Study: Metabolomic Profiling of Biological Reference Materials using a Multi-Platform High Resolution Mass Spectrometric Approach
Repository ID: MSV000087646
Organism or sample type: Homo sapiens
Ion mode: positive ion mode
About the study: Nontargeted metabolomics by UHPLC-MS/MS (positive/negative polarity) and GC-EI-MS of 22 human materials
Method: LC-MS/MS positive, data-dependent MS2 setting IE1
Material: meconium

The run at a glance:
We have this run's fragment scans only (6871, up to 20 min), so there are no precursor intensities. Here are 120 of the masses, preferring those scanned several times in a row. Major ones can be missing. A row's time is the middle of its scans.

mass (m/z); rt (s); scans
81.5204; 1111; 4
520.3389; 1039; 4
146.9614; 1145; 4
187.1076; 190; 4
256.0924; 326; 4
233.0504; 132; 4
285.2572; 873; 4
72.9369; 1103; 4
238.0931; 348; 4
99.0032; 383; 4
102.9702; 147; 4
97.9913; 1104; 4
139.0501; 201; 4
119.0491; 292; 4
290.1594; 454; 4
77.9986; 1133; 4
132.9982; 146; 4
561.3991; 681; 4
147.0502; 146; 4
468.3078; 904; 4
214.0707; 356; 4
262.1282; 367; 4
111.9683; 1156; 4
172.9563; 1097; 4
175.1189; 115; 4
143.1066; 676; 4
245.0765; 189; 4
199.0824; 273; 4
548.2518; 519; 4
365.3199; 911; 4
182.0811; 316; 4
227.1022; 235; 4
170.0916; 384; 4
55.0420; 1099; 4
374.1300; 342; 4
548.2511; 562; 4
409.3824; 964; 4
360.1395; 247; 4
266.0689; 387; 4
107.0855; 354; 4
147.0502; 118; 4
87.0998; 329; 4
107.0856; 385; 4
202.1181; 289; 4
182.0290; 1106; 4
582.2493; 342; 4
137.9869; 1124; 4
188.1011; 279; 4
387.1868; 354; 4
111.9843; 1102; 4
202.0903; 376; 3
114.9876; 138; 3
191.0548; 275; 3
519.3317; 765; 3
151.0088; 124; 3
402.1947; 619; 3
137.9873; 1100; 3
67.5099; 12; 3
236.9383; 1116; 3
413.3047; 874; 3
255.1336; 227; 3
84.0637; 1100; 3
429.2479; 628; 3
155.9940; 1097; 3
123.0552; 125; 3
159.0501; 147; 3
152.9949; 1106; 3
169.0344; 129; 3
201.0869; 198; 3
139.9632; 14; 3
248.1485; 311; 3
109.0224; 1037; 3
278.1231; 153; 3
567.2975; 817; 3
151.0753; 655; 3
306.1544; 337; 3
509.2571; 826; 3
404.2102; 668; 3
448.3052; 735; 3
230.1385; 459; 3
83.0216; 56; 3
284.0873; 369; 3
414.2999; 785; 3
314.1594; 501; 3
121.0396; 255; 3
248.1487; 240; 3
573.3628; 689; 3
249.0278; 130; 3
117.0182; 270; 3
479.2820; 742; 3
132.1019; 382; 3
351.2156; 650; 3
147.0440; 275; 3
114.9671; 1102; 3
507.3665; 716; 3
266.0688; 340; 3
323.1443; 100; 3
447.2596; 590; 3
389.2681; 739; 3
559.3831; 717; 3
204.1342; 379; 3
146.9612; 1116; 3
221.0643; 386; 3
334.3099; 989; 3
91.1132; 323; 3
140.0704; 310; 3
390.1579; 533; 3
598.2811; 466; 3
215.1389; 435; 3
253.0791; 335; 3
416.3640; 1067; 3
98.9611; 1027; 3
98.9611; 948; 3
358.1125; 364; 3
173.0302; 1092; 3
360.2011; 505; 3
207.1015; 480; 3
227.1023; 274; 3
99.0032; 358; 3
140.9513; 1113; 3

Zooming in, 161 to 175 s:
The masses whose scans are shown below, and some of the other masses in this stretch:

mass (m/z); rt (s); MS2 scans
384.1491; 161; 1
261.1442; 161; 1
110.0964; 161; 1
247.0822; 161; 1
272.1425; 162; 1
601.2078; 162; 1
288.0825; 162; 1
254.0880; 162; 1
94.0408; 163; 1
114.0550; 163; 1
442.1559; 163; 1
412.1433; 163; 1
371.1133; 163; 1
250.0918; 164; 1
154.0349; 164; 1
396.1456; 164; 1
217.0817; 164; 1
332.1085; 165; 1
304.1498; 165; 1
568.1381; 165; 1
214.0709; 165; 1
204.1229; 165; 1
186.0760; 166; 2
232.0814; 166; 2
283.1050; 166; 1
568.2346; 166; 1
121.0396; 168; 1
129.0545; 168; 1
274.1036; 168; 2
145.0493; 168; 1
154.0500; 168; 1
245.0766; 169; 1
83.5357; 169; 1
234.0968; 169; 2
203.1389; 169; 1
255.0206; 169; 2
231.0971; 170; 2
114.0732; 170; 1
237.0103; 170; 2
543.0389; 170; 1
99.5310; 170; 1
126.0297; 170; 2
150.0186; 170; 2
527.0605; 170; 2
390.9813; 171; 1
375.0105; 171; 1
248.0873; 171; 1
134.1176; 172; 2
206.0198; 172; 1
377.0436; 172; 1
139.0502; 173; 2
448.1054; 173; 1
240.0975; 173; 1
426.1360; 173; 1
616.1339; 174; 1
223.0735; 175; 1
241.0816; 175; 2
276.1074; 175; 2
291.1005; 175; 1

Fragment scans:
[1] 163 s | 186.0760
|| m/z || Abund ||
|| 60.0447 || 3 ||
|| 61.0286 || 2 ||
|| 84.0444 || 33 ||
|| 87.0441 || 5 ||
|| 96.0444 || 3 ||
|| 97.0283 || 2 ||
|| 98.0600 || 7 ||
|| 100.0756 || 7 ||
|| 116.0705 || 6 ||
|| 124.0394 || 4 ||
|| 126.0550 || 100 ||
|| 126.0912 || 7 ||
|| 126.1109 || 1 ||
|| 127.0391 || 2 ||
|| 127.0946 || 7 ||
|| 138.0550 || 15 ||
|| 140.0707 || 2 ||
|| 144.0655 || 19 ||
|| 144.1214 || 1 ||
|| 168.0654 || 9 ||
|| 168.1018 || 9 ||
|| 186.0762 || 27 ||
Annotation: Composition C8H12NO4+; not identified further. (p = 1.00).
Peaks:
186.0762 precursor
168.0654 C8H10NO3+ loss of H2O
144.0655 C6H10NO3+ loss of C2H2O
138.0550 C7H8NO2+ loss of CH4O2
126.0550 C6H8NO2+ loss of C2H4O2
124.0394 C6H6NO2+ loss of C2H6O2
116.0705 C5H10NO2+ loss of C3H2O2
100.0756 C5H10NO+ loss of C3H2O3
98.0600 C5H8NO+ loss of C3H4O3
87.0441 C4H7O2+ loss of C4H5NO2
84.0444 C4H6NO+

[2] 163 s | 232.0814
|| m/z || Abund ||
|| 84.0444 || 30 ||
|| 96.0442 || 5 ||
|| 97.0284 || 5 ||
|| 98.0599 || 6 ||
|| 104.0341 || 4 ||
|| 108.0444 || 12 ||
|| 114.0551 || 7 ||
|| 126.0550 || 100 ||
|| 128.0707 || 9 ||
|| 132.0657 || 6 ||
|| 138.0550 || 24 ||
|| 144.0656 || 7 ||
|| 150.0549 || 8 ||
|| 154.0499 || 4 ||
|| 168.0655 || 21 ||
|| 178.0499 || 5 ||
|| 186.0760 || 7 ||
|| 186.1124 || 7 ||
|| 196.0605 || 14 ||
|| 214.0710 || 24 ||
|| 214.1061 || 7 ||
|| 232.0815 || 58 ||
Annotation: Composition C9H14NO6+; not identified further. (p = 1.00).
Peaks:
232.0815 precursor
214.0710 C9H12NO5+ loss of H2O
196.0605 C9H10NO4+ loss of 2 H2O
186.0760 C8H12NO4+ loss of CH2O2
178.0499 C9H8NO3+ loss of 3 H2O
168.0655 C8H10NO3+ loss of CH2O2 + H2O
154.0499 C7H8NO3+ loss of C2H6O3
150.0549 C8H8NO2+
144.0656 C6H10NO3+ loss of C3H4O3
138.0550 C7H8NO2+ loss of C2H6O4
132.0657 C5H10NO3+
128.0707 C6H10NO2+
126.0550 C6H8NO2+
114.0551 C5H8NO2+
108.0444 C6H6NO+
104.0341 C3H6NO3+
98.0599 C5H8NO+
97.0284 C5H5O2+
96.0442 C5H6NO+
84.0444 C4H6NO+

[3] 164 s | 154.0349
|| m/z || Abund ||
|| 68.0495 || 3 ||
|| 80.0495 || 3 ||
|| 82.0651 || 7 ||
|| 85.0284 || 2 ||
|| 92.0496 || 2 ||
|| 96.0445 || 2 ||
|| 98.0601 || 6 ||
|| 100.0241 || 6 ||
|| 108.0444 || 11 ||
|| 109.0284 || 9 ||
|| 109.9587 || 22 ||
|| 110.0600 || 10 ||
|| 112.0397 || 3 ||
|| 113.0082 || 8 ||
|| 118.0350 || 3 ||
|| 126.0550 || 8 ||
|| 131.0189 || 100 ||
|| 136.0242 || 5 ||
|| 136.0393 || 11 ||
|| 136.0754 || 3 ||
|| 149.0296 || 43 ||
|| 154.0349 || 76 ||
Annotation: No formula scored well. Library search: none.

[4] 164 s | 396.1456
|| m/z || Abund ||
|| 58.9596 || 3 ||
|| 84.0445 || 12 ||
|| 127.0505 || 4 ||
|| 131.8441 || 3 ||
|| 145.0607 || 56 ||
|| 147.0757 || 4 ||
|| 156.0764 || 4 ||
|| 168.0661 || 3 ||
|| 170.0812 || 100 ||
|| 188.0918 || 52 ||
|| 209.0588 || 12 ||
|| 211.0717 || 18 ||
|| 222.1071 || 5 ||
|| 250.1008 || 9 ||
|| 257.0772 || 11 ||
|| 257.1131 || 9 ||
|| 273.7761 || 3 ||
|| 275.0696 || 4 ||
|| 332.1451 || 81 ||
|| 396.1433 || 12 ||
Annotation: Small ions: 170.0812 C8H12NO3+, 145.0607 C5H9N2O3+, 84.0445 C4H6NO+. No formula scored well. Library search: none.

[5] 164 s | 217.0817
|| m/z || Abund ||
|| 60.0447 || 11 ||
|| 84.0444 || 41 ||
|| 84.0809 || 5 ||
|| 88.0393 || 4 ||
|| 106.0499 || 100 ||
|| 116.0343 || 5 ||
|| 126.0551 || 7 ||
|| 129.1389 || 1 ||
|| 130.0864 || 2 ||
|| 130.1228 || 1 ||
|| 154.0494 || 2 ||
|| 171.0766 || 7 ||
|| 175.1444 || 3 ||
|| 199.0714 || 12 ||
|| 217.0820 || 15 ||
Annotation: Ion C8H13N2O5+, likely [M+H]+ of C8H12N2O5; structure open. (p = 0.86).
Peaks:
217.0820 precursor
199.0714 C8H11N2O4+ loss of H2O
171.0766 C7H11N2O3+ loss of CH2O2
126.0551 C6H8NO2+ loss of C2H5NO3
116.0343 C4H6NO3+
106.0499 C3H8NO3+
88.0393 C3H6NO2+
84.0809 C5H10N+
84.0444 C4H6NO+
60.0447 C2H6NO+
Candidates, with the chance of each:
O=C1CCC(C(=O)NC(CO)C(=O)O)N1 as [M+H]+ (0.50)
H-glu-ser-oh, NC(CCC(=O)O)C(=O)NC(CO)C(=O)O as [M+H-H2O]+ (0.09)
none of these (0.41)

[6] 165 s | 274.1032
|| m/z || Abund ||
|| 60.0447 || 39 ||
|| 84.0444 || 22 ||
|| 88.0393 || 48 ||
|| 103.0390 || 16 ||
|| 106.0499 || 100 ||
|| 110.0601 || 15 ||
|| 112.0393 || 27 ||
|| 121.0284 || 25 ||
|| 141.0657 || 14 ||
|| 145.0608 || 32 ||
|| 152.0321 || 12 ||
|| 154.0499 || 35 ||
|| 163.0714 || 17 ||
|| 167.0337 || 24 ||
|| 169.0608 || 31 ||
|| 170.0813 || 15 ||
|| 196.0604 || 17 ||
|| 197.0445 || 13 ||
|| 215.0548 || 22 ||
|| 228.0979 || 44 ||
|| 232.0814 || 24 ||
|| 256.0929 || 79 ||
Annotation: Ion C10H16N3O6+, likely [M+H]+ of C10H15N3O6; structure open. (p = 0.95).
Peaks:
256.0929 C10H14N3O5+ loss of H2O
232.0814 C9H14NO6+ loss of CH2N2
228.0979 C9H14N3O4+ loss of CH2O2
215.0548 C9H11O6+ loss of CH5N3
197.0445 C9H9O5+ loss of CH7N3O
196.0604 C9H10NO4+ loss of CH6N2O2
170.0813 C8H12NO3+
169.0608 C7H9N2O3+
167.0337 C8H7O4+
163.0714 C5H11N2O4+
154.0499 C7H8NO3+
145.0608 C5H9N2O3+
141.0657 C6H9N2O2+
121.0284 C7H5O2+
112.0393 C5H6NO2+
110.0601 C6H8NO+
106.0499 C3H8NO3+
103.0390 C4H7O3+
88.0393 C3H6NO2+
84.0444 C4H6NO+
60.0447 C2H6NO+
Candidates for C10H15N3O6 [M+H]+, with the chance of each:
O=C(CNC(=O)C1CCC(=O)N1)NC(CO)C(=O)O (in silico) (0.05)
C=CC(=O)NCC(=O)NCC(=O)NC(CO)C(=O)O (0.05)
none of these (0.90)

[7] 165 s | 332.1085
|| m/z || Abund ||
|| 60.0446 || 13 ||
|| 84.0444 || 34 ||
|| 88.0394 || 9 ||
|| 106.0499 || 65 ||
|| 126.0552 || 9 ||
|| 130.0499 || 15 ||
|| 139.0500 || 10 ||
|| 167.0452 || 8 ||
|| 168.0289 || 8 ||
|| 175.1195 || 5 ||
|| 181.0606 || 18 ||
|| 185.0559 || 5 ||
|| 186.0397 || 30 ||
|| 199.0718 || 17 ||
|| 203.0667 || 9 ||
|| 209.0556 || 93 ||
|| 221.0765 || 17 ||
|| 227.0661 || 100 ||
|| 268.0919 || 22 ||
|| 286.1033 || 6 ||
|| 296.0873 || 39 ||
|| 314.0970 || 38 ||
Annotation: Ion C12H18N3O8+, likely [M+H]+ of C12H17N3O8; structure open. (p = 0.83).
Peaks:
296.0873 C12H14N3O6+ loss of 2 H2O
286.1033 C11H16N3O6+ loss of CH2O2
268.0919 C11H14N3O5+ loss of CH2O2 + H2O
227.0661 C9H11N2O5+
221.0765 C7H13N2O6+
209.0556 C9H9N2O4+
203.0667 C7H11N2O5+
199.0718 C8H11N2O4+
186.0397 C7H8NO5+
185.0559 C7H9N2O4+
181.0606 C8H9N2O3+
168.0289 C7H6NO4+
167.0452 C7H7N2O3+
139.0500 C6H7N2O2+
130.0499 C5H8NO3+
126.0552 C6H8NO2+
106.0499 C3H8NO3+
88.0394 C3H6NO2+
84.0444 C4H6NO+
60.0446 C2H6NO+
Candidates, with the chance of each:
Glu-Asp-Ser, NC(CCC(=O)O)C(=O)NC(CC(=O)O)C(=O)NC(CO)C(=O)O as [M+H-H2O]+ (0.08)
O=C(O)CC(NC(=O)C1CCC(=O)N1)C(=O)NC(CO)C(=O)O as [M+H]+ (in silico) (0.05)
none of these (0.87)

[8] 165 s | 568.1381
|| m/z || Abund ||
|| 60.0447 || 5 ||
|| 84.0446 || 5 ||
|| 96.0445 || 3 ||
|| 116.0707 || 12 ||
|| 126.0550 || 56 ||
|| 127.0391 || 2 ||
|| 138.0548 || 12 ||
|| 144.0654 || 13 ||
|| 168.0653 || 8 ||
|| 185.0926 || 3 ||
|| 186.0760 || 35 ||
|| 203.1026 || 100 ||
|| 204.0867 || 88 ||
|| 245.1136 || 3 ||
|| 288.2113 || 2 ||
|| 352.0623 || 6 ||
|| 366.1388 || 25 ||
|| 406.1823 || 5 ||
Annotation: Small ions: 168.0653 C8H10NO3+, 144.0654 C6H10NO3+, 138.0548 C7H8NO2+, 126.0550 C6H8NO2+, 116.0707 C5H10NO2+. Candidate ion formulas, none certain: C27H26N3O9S+ 0.12. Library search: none.

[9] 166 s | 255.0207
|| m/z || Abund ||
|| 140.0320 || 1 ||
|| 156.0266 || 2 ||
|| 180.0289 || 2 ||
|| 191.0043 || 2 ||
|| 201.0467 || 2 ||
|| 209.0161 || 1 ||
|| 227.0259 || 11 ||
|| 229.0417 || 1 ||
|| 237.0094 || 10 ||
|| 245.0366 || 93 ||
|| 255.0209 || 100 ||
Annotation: Reads as metal adduct ion. (p = 0.70)

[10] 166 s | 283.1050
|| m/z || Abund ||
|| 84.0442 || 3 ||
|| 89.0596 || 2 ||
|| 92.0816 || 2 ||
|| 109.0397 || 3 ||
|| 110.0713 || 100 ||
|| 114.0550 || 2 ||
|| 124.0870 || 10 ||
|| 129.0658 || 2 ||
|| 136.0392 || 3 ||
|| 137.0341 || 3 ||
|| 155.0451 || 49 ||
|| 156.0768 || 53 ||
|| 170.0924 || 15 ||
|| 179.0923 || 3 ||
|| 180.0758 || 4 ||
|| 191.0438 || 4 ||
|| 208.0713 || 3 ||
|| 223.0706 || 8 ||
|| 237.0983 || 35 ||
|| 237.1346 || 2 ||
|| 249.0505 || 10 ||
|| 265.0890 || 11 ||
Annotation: Small ions: 170.0924 C7H12N3O2+, 156.0768 C6H10N3O2+, 155.0451 C6H7N2O3+, 124.0870 C6H10N3+, 110.0713 C5H8N3+. Possible markers: 110.0713 (histidine immonium). No formula scored well. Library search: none.

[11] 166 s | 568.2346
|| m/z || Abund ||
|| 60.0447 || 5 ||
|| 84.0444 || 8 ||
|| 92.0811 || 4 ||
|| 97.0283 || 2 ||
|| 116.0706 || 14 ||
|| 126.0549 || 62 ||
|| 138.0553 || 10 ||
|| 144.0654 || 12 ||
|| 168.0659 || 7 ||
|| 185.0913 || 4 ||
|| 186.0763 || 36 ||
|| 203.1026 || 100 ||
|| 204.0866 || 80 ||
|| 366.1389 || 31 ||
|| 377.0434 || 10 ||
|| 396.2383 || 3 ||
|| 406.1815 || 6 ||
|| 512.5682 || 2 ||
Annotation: Ion C22H38N3O14+, likely [M+H]+ of C22H37N3O14; structure open. (p = 0.96). Likely class: Organooxygen compounds.
Peaks:
406.1815 C16H28N3O9+
366.1389 C14H24NO10+
204.0866 C8H14NO5+
203.1026 C8H15N2O4+
186.0763 C8H12NO4+
168.0659 C8H10NO3+
144.0654 C6H10NO3+
138.0553 C7H8NO2+
126.0549 C6H8NO2+
116.0706 C5H10NO2+
84.0444 C4H6NO+
60.0447 C2H6NO+

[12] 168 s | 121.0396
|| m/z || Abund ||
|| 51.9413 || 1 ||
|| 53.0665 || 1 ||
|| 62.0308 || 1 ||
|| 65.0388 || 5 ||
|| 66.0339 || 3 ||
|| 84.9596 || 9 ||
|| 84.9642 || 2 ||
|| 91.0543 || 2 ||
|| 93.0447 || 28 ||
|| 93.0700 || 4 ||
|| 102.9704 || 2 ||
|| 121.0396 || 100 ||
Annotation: Composition C6H5N2O+; not identified further. (p = 1.00).
Peaks:
121.0396 precursor
93.0447 C5H5N2+ loss of CO
66.0339 C4H4N+ loss of C2HNO
65.0388 C5H5+ loss of CN2O

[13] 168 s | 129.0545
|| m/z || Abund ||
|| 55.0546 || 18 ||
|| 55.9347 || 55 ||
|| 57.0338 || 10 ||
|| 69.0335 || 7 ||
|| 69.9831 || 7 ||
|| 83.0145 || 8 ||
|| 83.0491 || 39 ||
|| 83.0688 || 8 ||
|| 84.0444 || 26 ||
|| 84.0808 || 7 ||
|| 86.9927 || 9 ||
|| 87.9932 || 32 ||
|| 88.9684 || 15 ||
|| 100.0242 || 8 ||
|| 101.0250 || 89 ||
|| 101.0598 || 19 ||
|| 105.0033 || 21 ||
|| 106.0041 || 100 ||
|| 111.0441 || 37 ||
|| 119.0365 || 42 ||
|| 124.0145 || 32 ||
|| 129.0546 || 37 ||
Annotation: Tentative composition C6H9O3+. A better scan would help confirm this. Much of the strong signal is not assigned to this ion.

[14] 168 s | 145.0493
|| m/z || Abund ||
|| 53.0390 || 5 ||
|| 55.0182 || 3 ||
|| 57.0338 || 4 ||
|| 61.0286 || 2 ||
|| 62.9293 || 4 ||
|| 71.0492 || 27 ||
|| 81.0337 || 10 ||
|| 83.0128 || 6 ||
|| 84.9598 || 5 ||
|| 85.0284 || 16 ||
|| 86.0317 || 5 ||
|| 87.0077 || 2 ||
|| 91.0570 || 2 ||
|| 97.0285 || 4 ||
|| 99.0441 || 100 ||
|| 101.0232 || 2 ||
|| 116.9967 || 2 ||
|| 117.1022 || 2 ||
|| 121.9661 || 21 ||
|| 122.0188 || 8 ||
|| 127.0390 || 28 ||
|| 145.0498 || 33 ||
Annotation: Composition C6H9O4+; not identified further. (p = 1.00).
Peaks:
145.0498 precursor
127.0390 C6H7O3+ loss of H2O
99.0441 C5H7O2+ loss of CH2O2
97.0285 C5H5O2+ loss of CH4O2
85.0284 C4H5O2+ loss of C2H4O2
83.0128 C4H3O2+ loss of C2H6O2
81.0337 C5H5O+ loss of CH2O2 + H2O
71.0492 C4H7O+ loss of C2H2O3
57.0338 C3H5O+ loss of C3H4O3
53.0390 C4H5+ loss of C2H4O4

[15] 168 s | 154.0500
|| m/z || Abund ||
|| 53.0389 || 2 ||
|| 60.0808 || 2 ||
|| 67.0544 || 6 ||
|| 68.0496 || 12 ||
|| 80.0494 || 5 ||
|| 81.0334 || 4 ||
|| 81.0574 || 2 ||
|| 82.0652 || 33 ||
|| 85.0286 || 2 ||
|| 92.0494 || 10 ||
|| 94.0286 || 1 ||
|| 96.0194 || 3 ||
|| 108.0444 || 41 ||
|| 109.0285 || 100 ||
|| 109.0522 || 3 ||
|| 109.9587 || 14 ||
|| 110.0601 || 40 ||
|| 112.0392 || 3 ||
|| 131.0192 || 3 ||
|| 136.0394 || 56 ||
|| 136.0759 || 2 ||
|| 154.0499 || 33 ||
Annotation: Composition C7H8NO3+; not identified further. (p = 0.99).
Peaks:
154.0499 precursor
136.0394 C7H6NO2+ loss of H2O
110.0601 C6H8NO+ loss of CO2
109.0285 C6H5O2+ loss of CH3NO
108.0444 C6H6NO+ loss of CH2O2
92.0494 C6H6N+ loss of CH2O3
82.0652 C5H8N+ loss of C2O3
81.0334 C5H5O+ loss of C2H3NO2
80.0494 C5H6N+ loss of C2H2O3
68.0496 C4H6N+ loss of C3H2O3
67.0544 C5H7+ loss of C2HNO3

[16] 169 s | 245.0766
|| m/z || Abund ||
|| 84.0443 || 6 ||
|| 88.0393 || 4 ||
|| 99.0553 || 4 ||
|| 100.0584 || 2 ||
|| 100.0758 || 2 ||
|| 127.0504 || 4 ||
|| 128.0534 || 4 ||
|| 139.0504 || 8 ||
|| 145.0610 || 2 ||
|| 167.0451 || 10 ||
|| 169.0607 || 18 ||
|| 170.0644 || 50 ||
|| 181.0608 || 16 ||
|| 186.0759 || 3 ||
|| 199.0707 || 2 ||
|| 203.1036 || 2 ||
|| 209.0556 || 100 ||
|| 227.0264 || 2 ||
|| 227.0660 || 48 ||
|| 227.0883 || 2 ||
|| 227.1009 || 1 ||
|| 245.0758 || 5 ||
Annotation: Composition C9H13N2O6+; not identified further. This ion alone may not settle the call. (p = 0.97).
Peaks:
245.0758 precursor
227.0660 C9H11N2O5+ loss of H2O
209.0556 C9H9N2O4+ loss of 2 H2O
181.0608 C8H9N2O3+ loss of CH2O2 + H2O
169.0607 C7H9N2O3+ loss of C2H4O3
167.0451 C7H7N2O3+ loss of C2H6O3
139.0504 C6H7N2O2+
84.0443 C4H6NO+

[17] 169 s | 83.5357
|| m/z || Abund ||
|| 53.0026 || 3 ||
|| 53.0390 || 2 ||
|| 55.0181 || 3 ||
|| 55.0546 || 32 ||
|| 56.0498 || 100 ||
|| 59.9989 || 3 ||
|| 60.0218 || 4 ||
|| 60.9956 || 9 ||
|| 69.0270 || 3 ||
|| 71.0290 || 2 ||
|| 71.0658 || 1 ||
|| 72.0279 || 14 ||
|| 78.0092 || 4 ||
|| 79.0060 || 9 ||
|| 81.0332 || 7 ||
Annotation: No formula scored well. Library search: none.

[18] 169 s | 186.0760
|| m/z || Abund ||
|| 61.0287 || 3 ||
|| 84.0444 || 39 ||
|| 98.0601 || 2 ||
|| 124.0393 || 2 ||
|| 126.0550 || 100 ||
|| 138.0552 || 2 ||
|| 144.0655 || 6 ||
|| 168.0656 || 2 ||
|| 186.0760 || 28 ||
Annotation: Composition C8H12NO4+; not identified further. (p = 1.00).
Peaks:
186.0760 precursor
144.0655 C6H10NO3+ loss of C2H2O
126.0550 C6H8NO2+ loss of C2H4O2
84.0444 C4H6NO+

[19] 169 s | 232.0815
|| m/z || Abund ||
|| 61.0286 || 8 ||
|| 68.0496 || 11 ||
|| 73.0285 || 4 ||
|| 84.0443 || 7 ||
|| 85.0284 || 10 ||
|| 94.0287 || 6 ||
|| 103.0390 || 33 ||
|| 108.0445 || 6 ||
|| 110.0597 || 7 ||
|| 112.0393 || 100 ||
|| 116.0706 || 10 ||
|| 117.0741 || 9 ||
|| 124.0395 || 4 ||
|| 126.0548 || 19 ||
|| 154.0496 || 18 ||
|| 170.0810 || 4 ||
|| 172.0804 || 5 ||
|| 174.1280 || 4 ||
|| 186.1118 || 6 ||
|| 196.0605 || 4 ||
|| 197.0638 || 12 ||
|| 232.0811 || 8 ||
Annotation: Composition C9H14NO6+; not identified further. (p = 1.00).
Peaks:
232.0811 precursor
196.0605 C9H10NO4+ loss of 2 H2O
170.0810 C8H12NO3+ loss of CH2O3
154.0496 C7H8NO3+ loss of C2H6O3
126.0548 C6H8NO2+
116.0706 C5H10NO2+
112.0393 C5H6NO2+
110.0597 C6H8NO+
108.0445 C6H6NO+
103.0390 C4H7O3+
94.0287 C5H4NO+
85.0284 C4H5O2+
84.0443 C4H6NO+
68.0496 C4H6N+
61.0286 C2H5O2+

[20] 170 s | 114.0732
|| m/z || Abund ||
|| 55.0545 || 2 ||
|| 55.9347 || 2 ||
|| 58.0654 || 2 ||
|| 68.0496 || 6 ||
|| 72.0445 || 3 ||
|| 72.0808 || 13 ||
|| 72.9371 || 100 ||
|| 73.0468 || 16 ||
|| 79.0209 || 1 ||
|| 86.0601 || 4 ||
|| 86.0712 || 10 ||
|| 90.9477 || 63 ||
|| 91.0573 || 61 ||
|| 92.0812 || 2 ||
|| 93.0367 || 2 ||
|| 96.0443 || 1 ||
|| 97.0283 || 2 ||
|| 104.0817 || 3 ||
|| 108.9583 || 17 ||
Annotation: No formula scored well. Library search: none.

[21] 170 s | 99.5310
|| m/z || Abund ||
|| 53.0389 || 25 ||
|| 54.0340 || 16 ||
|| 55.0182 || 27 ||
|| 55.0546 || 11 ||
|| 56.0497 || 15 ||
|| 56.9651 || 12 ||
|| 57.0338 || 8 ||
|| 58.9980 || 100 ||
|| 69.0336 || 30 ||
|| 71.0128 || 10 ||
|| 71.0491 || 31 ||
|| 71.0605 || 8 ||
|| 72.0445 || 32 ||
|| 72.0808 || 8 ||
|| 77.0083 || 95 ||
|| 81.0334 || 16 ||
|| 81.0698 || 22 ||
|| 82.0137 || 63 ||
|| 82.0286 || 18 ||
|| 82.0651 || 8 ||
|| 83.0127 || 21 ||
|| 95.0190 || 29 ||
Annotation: No formula scored well. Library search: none.

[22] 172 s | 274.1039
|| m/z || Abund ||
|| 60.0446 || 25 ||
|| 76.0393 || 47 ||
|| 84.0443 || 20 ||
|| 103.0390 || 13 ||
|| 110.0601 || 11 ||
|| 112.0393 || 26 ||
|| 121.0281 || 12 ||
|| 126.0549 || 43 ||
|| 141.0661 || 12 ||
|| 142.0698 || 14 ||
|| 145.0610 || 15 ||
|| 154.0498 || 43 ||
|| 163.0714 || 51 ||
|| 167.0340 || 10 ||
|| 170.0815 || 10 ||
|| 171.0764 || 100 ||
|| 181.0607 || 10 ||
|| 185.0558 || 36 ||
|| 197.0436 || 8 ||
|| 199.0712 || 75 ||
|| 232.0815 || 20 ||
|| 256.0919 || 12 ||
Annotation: Composition C10H16N3O6+; not identified further. (p = 0.99).
Peaks:
256.0919 C10H14N3O5+ loss of H2O
232.0815 C9H14NO6+ loss of CH2N2
199.0712 C8H11N2O4+ loss of C2H5NO2
197.0436 C9H9O5+ loss of CH7N3O
185.0558 C7H9N2O4+ loss of C3H7NO2
181.0607 C8H9N2O3+ loss of C2H7NO3
171.0764 C7H11N2O3+
170.0815 C8H12NO3+
167.0340 C8H7O4+
163.0714 C5H11N2O4+
154.0498 C7H8NO3+
145.0610 C5H9N2O3+
141.0661 C6H9N2O2+
126.0549 C6H8NO2+
121.0281 C7H5O2+
112.0393 C5H6NO2+
110.0601 C6H8NO+
103.0390 C4H7O3+
84.0443 C4H6NO+
76.0393 C2H6NO2+
60.0446 C2H6NO+

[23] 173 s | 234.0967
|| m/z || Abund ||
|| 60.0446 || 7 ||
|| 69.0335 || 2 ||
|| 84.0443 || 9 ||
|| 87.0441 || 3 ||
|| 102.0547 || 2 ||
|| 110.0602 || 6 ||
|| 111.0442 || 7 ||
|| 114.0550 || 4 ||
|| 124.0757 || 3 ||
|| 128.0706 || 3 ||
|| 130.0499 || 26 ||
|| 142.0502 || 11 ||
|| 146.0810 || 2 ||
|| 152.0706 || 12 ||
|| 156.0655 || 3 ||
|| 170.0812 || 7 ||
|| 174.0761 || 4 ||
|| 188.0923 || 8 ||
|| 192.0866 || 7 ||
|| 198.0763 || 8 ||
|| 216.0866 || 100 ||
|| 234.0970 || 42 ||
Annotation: Composition C9H16NO6+; not identified further. (p = 0.99).
Peaks:
234.0970 precursor
216.0866 C9H14NO5+ loss of H2O
198.0763 C9H12NO4+ loss of 2 H2O
192.0866 C7H14NO5+ loss of C2H2O
188.0923 C8H14NO4+ loss of CH2O2
174.0761 C7H12NO4+ loss of C2H4O2
170.0812 C8H12NO3+ loss of CH2O2 + H2O
152.0706 C8H10NO2+
142.0502 C6H8NO3+ loss of C3H8O3
130.0499 C5H8NO3+
111.0442 C6H7O2+
110.0602 C6H8NO+
84.0443 C4H6NO+
60.0446 C2H6NO+

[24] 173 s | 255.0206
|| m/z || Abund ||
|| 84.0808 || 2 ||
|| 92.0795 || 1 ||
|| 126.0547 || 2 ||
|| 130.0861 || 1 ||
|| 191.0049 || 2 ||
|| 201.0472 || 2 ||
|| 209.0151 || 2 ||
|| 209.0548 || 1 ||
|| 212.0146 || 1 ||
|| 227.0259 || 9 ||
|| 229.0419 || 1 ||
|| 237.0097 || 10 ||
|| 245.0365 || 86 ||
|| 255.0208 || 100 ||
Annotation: Reads as metal adduct ion. (p = 0.70)

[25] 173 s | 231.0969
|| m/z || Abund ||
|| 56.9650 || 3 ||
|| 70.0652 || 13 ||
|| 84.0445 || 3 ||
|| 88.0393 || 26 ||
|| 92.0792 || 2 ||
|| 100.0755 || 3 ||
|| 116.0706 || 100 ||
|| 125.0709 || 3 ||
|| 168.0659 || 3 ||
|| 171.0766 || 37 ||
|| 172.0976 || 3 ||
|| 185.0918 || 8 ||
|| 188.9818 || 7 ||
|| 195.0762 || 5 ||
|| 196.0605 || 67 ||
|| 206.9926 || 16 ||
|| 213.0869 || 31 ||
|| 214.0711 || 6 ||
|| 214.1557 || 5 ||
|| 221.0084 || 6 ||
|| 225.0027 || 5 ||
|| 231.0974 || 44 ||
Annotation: [M+H]+ of C9H14N2O5; a weak lead is Aspartyl-proline, NC(CC(=O)O)C(=O)N1CCCC1C(=O)O or something close to it. (p = 0.59). Likely class: Carboxylic acids and derivatives.
Peaks:
231.0974 precursor
214.0711 C9H12NO5+ loss of NH3
213.0869 C9H13N2O4+ loss of H2O
196.0605 C9H10NO4+ loss of H2O + NH3
195.0762 C9H11N2O3+ loss of 2 H2O
185.0918 C8H13N2O3+ loss of CH2O2
171.0766 C7H11N2O3+ loss of C2H4O2
116.0706 C5H10NO2+
88.0393 C3H6NO2+
70.0652 C4H8N+

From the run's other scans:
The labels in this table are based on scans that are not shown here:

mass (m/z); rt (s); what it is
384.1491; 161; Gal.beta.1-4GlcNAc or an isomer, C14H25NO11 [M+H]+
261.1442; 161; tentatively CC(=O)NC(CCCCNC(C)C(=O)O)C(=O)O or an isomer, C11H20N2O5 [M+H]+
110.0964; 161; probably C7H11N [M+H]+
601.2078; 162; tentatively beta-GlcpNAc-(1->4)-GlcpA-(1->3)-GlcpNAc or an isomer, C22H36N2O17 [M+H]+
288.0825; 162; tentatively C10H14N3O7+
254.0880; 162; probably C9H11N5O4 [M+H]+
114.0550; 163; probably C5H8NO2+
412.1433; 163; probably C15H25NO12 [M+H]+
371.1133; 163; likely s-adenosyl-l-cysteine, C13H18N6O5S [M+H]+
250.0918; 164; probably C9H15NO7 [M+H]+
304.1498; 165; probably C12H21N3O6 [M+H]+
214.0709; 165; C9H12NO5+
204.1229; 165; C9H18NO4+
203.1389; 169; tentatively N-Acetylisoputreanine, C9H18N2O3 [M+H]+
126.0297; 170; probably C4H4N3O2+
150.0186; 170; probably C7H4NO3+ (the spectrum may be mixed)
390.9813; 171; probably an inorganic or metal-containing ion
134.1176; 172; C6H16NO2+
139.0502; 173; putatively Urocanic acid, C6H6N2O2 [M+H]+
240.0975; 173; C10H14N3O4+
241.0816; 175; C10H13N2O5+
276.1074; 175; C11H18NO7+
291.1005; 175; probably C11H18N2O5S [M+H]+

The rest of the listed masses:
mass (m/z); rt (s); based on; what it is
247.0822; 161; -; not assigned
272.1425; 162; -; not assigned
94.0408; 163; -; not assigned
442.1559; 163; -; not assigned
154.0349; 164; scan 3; not assigned
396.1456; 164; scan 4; not assigned
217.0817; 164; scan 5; probably C8H12N2O5 [M+H]+
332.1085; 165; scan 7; probably C12H17N3O8 [M+H]+
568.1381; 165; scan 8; not assigned
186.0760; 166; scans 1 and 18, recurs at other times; C8H12NO4+ (perhaps background, or a peak's tail)
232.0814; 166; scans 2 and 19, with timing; probably [M+H-H2O]+ of the molecule that gives 250.0918 (C9H15NO7)
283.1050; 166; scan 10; not assigned
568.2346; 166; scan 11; probably C22H37N3O14 [M+H]+
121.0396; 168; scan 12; C6H5N2O+
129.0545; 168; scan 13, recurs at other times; tentatively C6H9O3+ (the spectrum may be mixed) (perhaps background, or a peak's tail)
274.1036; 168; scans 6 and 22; probably C10H15N3O6 [M+H]+
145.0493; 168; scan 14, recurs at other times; C6H9O4+ (perhaps background, or a peak's tail)
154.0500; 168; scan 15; C7H8NO3+
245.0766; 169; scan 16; probably C9H13N2O6+
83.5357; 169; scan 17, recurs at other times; not assigned (perhaps background, or a peak's tail)
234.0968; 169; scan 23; C9H16NO6+
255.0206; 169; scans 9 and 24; probably a metal adduct ion
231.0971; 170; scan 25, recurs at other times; tentatively Aspartyl-proline or an isomer, C9H14N2O5 [M+H]+ (perhaps background, or a peak's tail)
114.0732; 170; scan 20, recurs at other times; not assigned (perhaps background, or a peak's tail)
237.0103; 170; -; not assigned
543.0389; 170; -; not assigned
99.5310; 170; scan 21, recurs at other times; not assigned (perhaps background, or a peak's tail)
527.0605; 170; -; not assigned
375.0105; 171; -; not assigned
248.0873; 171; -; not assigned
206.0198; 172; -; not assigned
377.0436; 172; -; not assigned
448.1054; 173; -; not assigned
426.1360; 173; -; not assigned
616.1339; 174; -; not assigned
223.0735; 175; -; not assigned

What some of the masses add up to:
- At 164 s, 2 masses probably come from one molecule, C9H15NO7: 250.0918 [M+H]+ and 232.0814 [M+H-H2O]+.